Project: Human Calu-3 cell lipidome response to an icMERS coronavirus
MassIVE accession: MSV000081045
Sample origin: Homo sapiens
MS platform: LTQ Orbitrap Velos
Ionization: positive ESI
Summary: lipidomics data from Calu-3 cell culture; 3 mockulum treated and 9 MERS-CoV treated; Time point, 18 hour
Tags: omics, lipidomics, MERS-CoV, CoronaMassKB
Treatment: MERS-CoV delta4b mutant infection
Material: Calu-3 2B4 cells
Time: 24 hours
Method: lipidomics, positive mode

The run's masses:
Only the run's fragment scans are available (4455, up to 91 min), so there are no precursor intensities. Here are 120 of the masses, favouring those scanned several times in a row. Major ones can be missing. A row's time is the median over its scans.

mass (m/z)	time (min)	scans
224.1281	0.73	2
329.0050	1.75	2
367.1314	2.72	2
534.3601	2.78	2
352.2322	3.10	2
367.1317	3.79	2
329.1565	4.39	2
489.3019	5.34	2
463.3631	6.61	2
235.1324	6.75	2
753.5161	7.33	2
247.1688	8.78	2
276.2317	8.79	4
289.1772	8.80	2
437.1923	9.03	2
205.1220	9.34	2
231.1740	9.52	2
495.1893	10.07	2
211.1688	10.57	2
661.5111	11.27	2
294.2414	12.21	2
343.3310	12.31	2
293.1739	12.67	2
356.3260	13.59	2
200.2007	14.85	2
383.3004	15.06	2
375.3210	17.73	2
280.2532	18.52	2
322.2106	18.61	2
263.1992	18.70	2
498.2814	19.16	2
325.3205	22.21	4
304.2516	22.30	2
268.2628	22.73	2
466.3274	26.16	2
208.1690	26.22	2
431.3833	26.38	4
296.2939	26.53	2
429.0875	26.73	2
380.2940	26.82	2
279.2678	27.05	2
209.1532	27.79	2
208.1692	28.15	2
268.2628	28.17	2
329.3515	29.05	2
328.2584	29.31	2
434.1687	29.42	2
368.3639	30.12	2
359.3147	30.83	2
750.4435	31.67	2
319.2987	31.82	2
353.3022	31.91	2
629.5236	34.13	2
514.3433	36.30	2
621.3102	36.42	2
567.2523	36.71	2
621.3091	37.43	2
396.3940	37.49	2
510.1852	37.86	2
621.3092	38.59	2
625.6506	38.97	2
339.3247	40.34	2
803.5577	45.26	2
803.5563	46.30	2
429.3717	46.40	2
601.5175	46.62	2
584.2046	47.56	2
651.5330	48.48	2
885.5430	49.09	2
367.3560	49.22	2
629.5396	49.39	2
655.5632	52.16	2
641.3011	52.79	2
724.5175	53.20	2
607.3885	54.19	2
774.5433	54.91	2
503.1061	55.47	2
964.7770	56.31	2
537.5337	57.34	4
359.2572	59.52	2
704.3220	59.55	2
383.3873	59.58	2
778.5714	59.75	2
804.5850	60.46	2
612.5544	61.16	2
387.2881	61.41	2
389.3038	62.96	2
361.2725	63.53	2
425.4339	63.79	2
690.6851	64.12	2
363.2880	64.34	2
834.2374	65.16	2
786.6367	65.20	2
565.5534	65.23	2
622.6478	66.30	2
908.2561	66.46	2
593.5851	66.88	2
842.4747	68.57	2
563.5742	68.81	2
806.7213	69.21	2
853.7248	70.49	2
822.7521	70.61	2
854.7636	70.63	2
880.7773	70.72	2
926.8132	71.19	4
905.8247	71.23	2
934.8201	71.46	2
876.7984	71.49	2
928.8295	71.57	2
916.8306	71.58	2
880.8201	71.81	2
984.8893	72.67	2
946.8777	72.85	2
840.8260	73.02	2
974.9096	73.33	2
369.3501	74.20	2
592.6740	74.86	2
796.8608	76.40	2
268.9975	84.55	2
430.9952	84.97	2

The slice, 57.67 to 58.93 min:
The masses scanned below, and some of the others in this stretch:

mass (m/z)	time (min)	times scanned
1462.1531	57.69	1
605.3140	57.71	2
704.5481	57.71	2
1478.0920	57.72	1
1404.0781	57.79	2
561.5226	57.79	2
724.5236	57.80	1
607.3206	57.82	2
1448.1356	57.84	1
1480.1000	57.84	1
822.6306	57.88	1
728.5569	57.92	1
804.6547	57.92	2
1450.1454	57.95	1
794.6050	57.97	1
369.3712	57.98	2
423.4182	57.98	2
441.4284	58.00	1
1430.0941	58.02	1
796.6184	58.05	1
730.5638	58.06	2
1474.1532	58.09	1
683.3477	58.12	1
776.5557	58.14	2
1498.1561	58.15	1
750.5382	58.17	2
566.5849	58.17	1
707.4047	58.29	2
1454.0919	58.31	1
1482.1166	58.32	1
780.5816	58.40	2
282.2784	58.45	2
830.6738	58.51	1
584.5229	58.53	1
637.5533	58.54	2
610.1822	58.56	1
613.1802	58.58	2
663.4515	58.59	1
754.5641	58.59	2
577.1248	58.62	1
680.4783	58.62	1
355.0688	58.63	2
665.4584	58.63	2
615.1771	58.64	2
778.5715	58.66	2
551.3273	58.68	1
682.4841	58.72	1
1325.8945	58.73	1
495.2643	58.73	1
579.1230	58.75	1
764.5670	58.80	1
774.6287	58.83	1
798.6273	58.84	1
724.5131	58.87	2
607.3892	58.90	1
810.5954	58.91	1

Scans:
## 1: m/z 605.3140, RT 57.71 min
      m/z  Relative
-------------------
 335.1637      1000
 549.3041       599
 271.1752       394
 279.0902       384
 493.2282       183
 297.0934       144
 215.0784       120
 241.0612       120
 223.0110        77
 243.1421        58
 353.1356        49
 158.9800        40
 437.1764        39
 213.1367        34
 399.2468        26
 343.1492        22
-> The ion is C33H51O6P2+. A better scan would help confirm this.

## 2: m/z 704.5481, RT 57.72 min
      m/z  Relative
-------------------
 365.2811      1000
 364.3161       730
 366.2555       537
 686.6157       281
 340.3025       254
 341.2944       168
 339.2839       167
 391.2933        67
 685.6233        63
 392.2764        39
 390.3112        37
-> Ion formula probably C39H77NO7P+. The selected precursor is its M+2 isotope peak.

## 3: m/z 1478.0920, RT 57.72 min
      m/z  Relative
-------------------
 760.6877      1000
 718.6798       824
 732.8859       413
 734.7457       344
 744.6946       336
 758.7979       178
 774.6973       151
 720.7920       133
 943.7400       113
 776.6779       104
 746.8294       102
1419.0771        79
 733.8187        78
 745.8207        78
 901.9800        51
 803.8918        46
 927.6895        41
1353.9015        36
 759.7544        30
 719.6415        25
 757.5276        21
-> Ion formula probably C82H156N2NaO14P2+. This ion alone may not settle the call. Some main peaks are unassigned, so the spectrum may be mixed.

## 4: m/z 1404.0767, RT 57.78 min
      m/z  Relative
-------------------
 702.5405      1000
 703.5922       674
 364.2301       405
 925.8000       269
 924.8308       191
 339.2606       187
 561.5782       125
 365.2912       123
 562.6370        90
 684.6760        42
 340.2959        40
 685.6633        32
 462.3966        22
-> Ion formula probably C78H153N2O14P2+. This ion alone may not settle the call. Some main peaks are unassigned, so the spectrum may be mixed.

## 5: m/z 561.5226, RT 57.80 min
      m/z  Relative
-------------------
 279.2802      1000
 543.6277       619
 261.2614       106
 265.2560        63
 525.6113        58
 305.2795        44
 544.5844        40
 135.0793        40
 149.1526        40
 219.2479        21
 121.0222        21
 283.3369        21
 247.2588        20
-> Ion formula probably C37H69O3+. A better scan would help confirm this. Some main peaks are unassigned, so the spectrum may be mixed.

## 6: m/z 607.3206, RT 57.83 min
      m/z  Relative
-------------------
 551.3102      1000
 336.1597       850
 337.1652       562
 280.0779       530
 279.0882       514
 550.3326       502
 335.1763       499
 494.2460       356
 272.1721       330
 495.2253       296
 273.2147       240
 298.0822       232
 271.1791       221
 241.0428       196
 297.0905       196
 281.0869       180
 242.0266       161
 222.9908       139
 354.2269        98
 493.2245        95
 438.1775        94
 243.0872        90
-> Ion formula probably C33H51O6P2+. The selected precursor is its M+2 isotope peak.

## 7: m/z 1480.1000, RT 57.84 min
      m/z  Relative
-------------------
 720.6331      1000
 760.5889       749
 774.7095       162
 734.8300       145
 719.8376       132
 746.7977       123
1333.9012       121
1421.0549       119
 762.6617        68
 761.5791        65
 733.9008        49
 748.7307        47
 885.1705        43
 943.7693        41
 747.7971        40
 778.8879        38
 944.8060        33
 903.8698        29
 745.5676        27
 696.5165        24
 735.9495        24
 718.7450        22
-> Ion formula probably C84H157N2O14P2+. This ion alone may not settle the call. Some main peaks are unassigned, so the spectrum may be mixed.

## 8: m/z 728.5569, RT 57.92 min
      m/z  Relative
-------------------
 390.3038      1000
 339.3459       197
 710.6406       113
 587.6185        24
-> A weak lead: PE 36:1, C41H80NO8P, [M+H-H2O]+. A better scan would help confirm this.

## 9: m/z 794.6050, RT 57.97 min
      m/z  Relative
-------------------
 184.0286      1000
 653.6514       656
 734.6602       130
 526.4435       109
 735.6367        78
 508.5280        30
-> A weak lead: PC 38:3, C46H86NO8P, [M+H-H2O]+. A better scan would help confirm this.
Annotated peaks: m/z 184.0286 C8H9O3P+•

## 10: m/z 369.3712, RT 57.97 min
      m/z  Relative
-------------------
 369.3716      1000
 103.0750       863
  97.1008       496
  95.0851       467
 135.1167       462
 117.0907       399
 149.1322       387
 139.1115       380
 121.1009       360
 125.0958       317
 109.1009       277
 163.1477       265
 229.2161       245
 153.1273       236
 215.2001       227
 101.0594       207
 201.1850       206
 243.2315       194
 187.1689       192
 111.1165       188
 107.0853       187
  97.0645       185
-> Ion formula probably C24H49O2+.
Annotated peaks: m/z 95.0851 C7H11+; m/z 97.0645 C6H9O+; m/z 97.1008 C7H13+; m/z 101.0594 C5H9O2+; m/z 103.0750 C5H11O2+; m/z 107.0853 C8H11+; m/z 109.1009 C8H13+; m/z 111.1165 C8H15+; m/z 117.0907 C6H13O2+; m/z 121.1009 C9H13+; m/z 125.0958 C8H13O+; m/z 135.1167 C10H15+; m/z 139.1115 C9H15O+; m/z 149.1322 C11H17+; m/z 153.1273 C10H17O+; m/z 163.1477 C12H19+; m/z 187.1689 C11H23O2+; m/z 201.1850 C12H25O2+; m/z 215.2001 C13H27O2+; m/z 229.2161 C14H29O2+; m/z 243.2315 C15H31O2+; m/z 369.3716 C24H49O2+ precursor

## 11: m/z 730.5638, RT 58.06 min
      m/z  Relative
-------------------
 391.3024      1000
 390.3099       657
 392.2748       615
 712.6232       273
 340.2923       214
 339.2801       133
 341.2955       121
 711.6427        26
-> Ion formula probably C41H79NO7P+. The selected precursor is its M+2 isotope peak.

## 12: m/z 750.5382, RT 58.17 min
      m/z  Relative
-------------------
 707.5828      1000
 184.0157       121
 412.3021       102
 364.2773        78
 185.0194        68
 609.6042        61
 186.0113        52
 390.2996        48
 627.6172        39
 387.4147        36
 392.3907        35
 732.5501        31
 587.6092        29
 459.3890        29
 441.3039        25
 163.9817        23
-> The ion is C41H78NNaO7P+. A better scan would help confirm this. Some main peaks are unassigned, so the spectrum may be mixed.

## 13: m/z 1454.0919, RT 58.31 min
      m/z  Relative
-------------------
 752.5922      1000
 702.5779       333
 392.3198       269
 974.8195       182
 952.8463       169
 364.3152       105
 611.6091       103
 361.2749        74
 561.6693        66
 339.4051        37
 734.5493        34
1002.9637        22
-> Ion formula probably C80H156N2NaO14P2+. This ion alone may not settle the call. Some main peaks are unassigned, so the spectrum may be mixed.

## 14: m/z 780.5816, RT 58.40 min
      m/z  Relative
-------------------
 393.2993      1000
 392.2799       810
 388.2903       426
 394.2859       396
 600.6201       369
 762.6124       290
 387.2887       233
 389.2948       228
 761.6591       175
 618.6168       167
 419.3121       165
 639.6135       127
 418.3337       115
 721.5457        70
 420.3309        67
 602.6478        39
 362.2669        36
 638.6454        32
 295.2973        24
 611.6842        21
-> Ion formula probably C45H81NO7P+. The selected precursor is its M+2 isotope peak.

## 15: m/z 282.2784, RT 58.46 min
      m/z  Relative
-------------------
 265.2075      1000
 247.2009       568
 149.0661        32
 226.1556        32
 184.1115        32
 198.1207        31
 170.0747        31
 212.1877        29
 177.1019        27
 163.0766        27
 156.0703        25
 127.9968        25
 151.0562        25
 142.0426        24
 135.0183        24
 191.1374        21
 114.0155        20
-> The ion is C18H36NO+. A better scan would help confirm this. Some main peaks are unassigned, so the spectrum may be mixed.

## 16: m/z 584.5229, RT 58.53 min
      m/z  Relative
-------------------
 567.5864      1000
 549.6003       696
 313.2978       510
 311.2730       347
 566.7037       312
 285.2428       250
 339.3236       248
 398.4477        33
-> Ion formula probably C35H70NO5+. Some main peaks are unassigned, so the spectrum may be mixed.

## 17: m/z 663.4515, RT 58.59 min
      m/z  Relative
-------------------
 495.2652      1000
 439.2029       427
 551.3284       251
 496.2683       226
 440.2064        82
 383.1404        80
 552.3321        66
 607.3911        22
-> Likely Tris(2,4-di-tert-butylphenyl)phosphate, CC(C)(C)c1ccc(OP(=O)(Oc2ccc(C(C)(C)C)cc2C(C)(C)C)Oc2ccc(C(C)(C)C)cc2C(C)(C)C)c(C(C)(C)C)c1 (C42H63O4P, [M+H]+).
Annotated peaks: m/z 383.1404 C22H24O4P+; m/z 439.2029 C26H32O4P+; m/z 495.2652 C30H40O4P+; m/z 551.3284 C34H48O4P+
Possible structures for C42H63O4P [M+H]+ (probability): Tris(2,4-di-tert-butylphenyl)phosphate, CC(C)(C)c1ccc(OP(=O)(Oc2ccc(C(C)(C)C)cc2C(C)(C)C)Oc2ccc(C(C)(C)C)cc2C(C)(C)C)c(C(C)(C)C)c1 0.83; not listed 0.17

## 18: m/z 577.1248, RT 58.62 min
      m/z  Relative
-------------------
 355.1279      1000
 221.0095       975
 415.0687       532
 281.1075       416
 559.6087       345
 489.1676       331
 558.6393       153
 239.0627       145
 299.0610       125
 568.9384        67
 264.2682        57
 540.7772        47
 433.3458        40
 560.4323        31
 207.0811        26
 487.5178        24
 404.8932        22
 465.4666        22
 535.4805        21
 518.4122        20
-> Likely siloxane background ion. A better scan would help confirm this.

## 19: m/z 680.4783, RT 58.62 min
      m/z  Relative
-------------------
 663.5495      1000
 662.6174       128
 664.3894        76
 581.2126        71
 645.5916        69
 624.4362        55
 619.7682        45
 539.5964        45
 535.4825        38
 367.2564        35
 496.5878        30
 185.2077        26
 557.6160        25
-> Ion formula probably C42H67NO4P+. This ion alone may not settle the call. Some main peaks are unassigned, so the spectrum may be mixed.

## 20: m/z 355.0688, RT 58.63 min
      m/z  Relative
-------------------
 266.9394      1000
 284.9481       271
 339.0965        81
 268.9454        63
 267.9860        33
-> Likely inorganic or metal-containing ion.

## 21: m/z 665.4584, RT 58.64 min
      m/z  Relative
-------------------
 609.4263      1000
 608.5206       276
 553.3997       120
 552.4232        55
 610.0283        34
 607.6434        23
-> Ion formula probably C42H64O4P+. The selected precursor is its M+2 isotope peak.

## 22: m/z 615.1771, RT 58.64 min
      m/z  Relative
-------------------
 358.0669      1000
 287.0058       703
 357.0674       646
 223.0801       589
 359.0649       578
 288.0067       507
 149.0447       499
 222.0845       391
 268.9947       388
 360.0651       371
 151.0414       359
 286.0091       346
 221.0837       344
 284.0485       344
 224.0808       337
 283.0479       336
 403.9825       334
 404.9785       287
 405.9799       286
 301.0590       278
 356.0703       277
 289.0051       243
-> Tentative formulas, best first: C27H32N2NaO13+, score 0.15. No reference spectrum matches.

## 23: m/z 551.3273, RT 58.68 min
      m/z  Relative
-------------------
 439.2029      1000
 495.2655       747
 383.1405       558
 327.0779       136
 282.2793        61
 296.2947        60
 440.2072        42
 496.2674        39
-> Tentatively bis(2,4-ditert-butylphenyl) phenyl phosphate, CC(C)(C)c1ccc(OP(=O)(Oc2ccccc2)Oc2ccc(C(C)(C)C)cc2C(C)(C)C)c(C(C)(C)C)c1 (C34H47O4P, [M+H]+). Class: Organic phosphoric acids and derivatives.
Annotated peaks: m/z 327.0779 C18H16O4P+; m/z 383.1405 C22H24O4P+; m/z 439.2029 C26H32O4P+; m/z 495.2655 C30H40O4P+ (C4H8 lost)
Possible structures for C34H47O4P [M+H]+ (probability): bis(2,4-ditert-butylphenyl) phenyl phosphate, CC(C)(C)c1ccc(OP(=O)(Oc2ccccc2)Oc2ccc(C(C)(C)C)cc2C(C)(C)C)c(C(C)(C)C)c1 0.55; not listed 0.45

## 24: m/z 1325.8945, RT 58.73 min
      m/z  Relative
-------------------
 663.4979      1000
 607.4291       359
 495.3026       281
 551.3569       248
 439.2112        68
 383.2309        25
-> Ion formula probably C84H127O8P2+. This ion alone may not settle the call. Some main peaks are unassigned, so the spectrum may be mixed.

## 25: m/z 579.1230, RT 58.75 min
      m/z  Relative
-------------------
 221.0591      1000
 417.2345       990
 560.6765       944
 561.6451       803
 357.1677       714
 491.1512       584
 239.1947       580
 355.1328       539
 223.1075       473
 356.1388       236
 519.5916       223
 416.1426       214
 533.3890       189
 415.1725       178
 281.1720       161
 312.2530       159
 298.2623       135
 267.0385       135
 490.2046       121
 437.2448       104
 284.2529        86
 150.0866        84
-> Likely siloxane background ion. A better scan would help confirm this.

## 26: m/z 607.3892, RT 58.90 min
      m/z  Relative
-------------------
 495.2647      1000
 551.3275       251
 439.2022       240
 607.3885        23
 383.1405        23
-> Likely formula C38H55O4P ([M+H]+, ion C38H56O4P+).
Annotated peaks: m/z 439.2022 C26H32O4P+; m/z 495.2647 C30H40O4P+; m/z 551.3275 C34H48O4P+ (C4H8 lost); m/z 607.3885 C38H56O4P+ precursor
Possible structures for C38H55O4P [M+H]+ (probability): CC(C)(C)c1ccc(OP(=O)(Oc2ccc(C(C)(C)C)cc2C(C)(C)C)Oc2ccc(C(C)(C)C)cc2C(C)(C)C)cc1 (in silico) 0.16; (2-tert-butylphenyl) bis(2,4-ditert-butylphenyl) phosphate, CC(C)(C)c1ccc(OP(=O)(Oc2ccccc2C(C)(C)C)Oc2ccc(C(C)(C)C)cc2C(C)(C)C)c(C(C)(C)C)c1 0.04; not listed 0.80

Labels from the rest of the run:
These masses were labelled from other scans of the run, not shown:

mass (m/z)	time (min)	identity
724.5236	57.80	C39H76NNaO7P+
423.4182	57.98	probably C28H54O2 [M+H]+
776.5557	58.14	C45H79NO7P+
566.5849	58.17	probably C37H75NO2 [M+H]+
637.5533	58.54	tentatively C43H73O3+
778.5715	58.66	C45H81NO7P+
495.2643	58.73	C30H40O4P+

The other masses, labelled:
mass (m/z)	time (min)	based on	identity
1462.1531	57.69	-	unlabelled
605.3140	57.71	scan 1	probably C33H51O6P2+
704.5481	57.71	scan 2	perhaps an isotope peak of C39H77NO7P+
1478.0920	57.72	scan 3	tentatively C82H156N2NaO14P2+ (the spectrum may be mixed)
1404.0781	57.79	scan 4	tentatively C78H153N2O14P2+ (the spectrum may be mixed)
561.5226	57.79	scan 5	tentatively C37H69O3+ (the spectrum may be mixed)
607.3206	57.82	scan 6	perhaps an isotope peak of C33H51O6P2+
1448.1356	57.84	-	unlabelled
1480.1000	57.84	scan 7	tentatively C84H157N2O14P2+ (the spectrum may be mixed)
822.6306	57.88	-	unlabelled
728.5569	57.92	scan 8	tentatively PE 36:1, C41H80NO8P [M+H-H2O]+
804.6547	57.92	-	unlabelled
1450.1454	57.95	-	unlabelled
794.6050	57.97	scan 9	tentatively PC 38:3, C46H86NO8P [M+H-H2O]+
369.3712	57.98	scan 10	tentatively C24H49O2+
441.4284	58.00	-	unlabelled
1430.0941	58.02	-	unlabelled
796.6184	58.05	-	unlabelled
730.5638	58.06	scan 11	perhaps an isotope peak of C41H79NO7P+
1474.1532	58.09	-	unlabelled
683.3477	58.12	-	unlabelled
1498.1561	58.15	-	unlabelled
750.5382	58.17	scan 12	probably C41H78NNaO7P+ (the spectrum may be mixed)
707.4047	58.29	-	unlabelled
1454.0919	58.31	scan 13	tentatively C80H156N2NaO14P2+ (the spectrum may be mixed)
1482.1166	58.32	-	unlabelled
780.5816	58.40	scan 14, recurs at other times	perhaps an isotope peak of C45H81NO7P+ (perhaps background, or a peak's tail)
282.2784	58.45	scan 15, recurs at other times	probably C18H36NO+ (the spectrum may be mixed) (perhaps background, or a peak's tail)
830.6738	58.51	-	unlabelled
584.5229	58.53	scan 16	tentatively C35H70NO5+ (the spectrum may be mixed)
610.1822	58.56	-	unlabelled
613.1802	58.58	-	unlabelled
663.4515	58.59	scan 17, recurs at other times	likely Tris(2,4-di-tert-butylphenyl)phosphate, C42H63O4P [M+H]+, usually a lab contaminant (perhaps background, or a peak's tail)
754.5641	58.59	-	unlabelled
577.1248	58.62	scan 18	probably a siloxane background ion
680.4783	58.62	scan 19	tentatively C42H67NO4P+ (the spectrum may be mixed)
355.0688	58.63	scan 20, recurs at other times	probably an inorganic or metal-containing ion (perhaps background, or a peak's tail)
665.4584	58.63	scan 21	perhaps an isotope peak of C42H64O4P+
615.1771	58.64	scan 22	unlabelled
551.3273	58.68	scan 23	tentatively bis(2,4-ditert-butylphenyl) phenyl phosphate, C34H47O4P [M+H]+, usually a lab contaminant
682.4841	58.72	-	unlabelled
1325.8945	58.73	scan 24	tentatively C84H127O8P2+ (the spectrum may be mixed)
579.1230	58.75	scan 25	probably a siloxane background ion
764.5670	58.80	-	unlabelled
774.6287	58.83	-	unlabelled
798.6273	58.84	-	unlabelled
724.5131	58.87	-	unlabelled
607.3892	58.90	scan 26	probably C38H55O4P [M+H]+
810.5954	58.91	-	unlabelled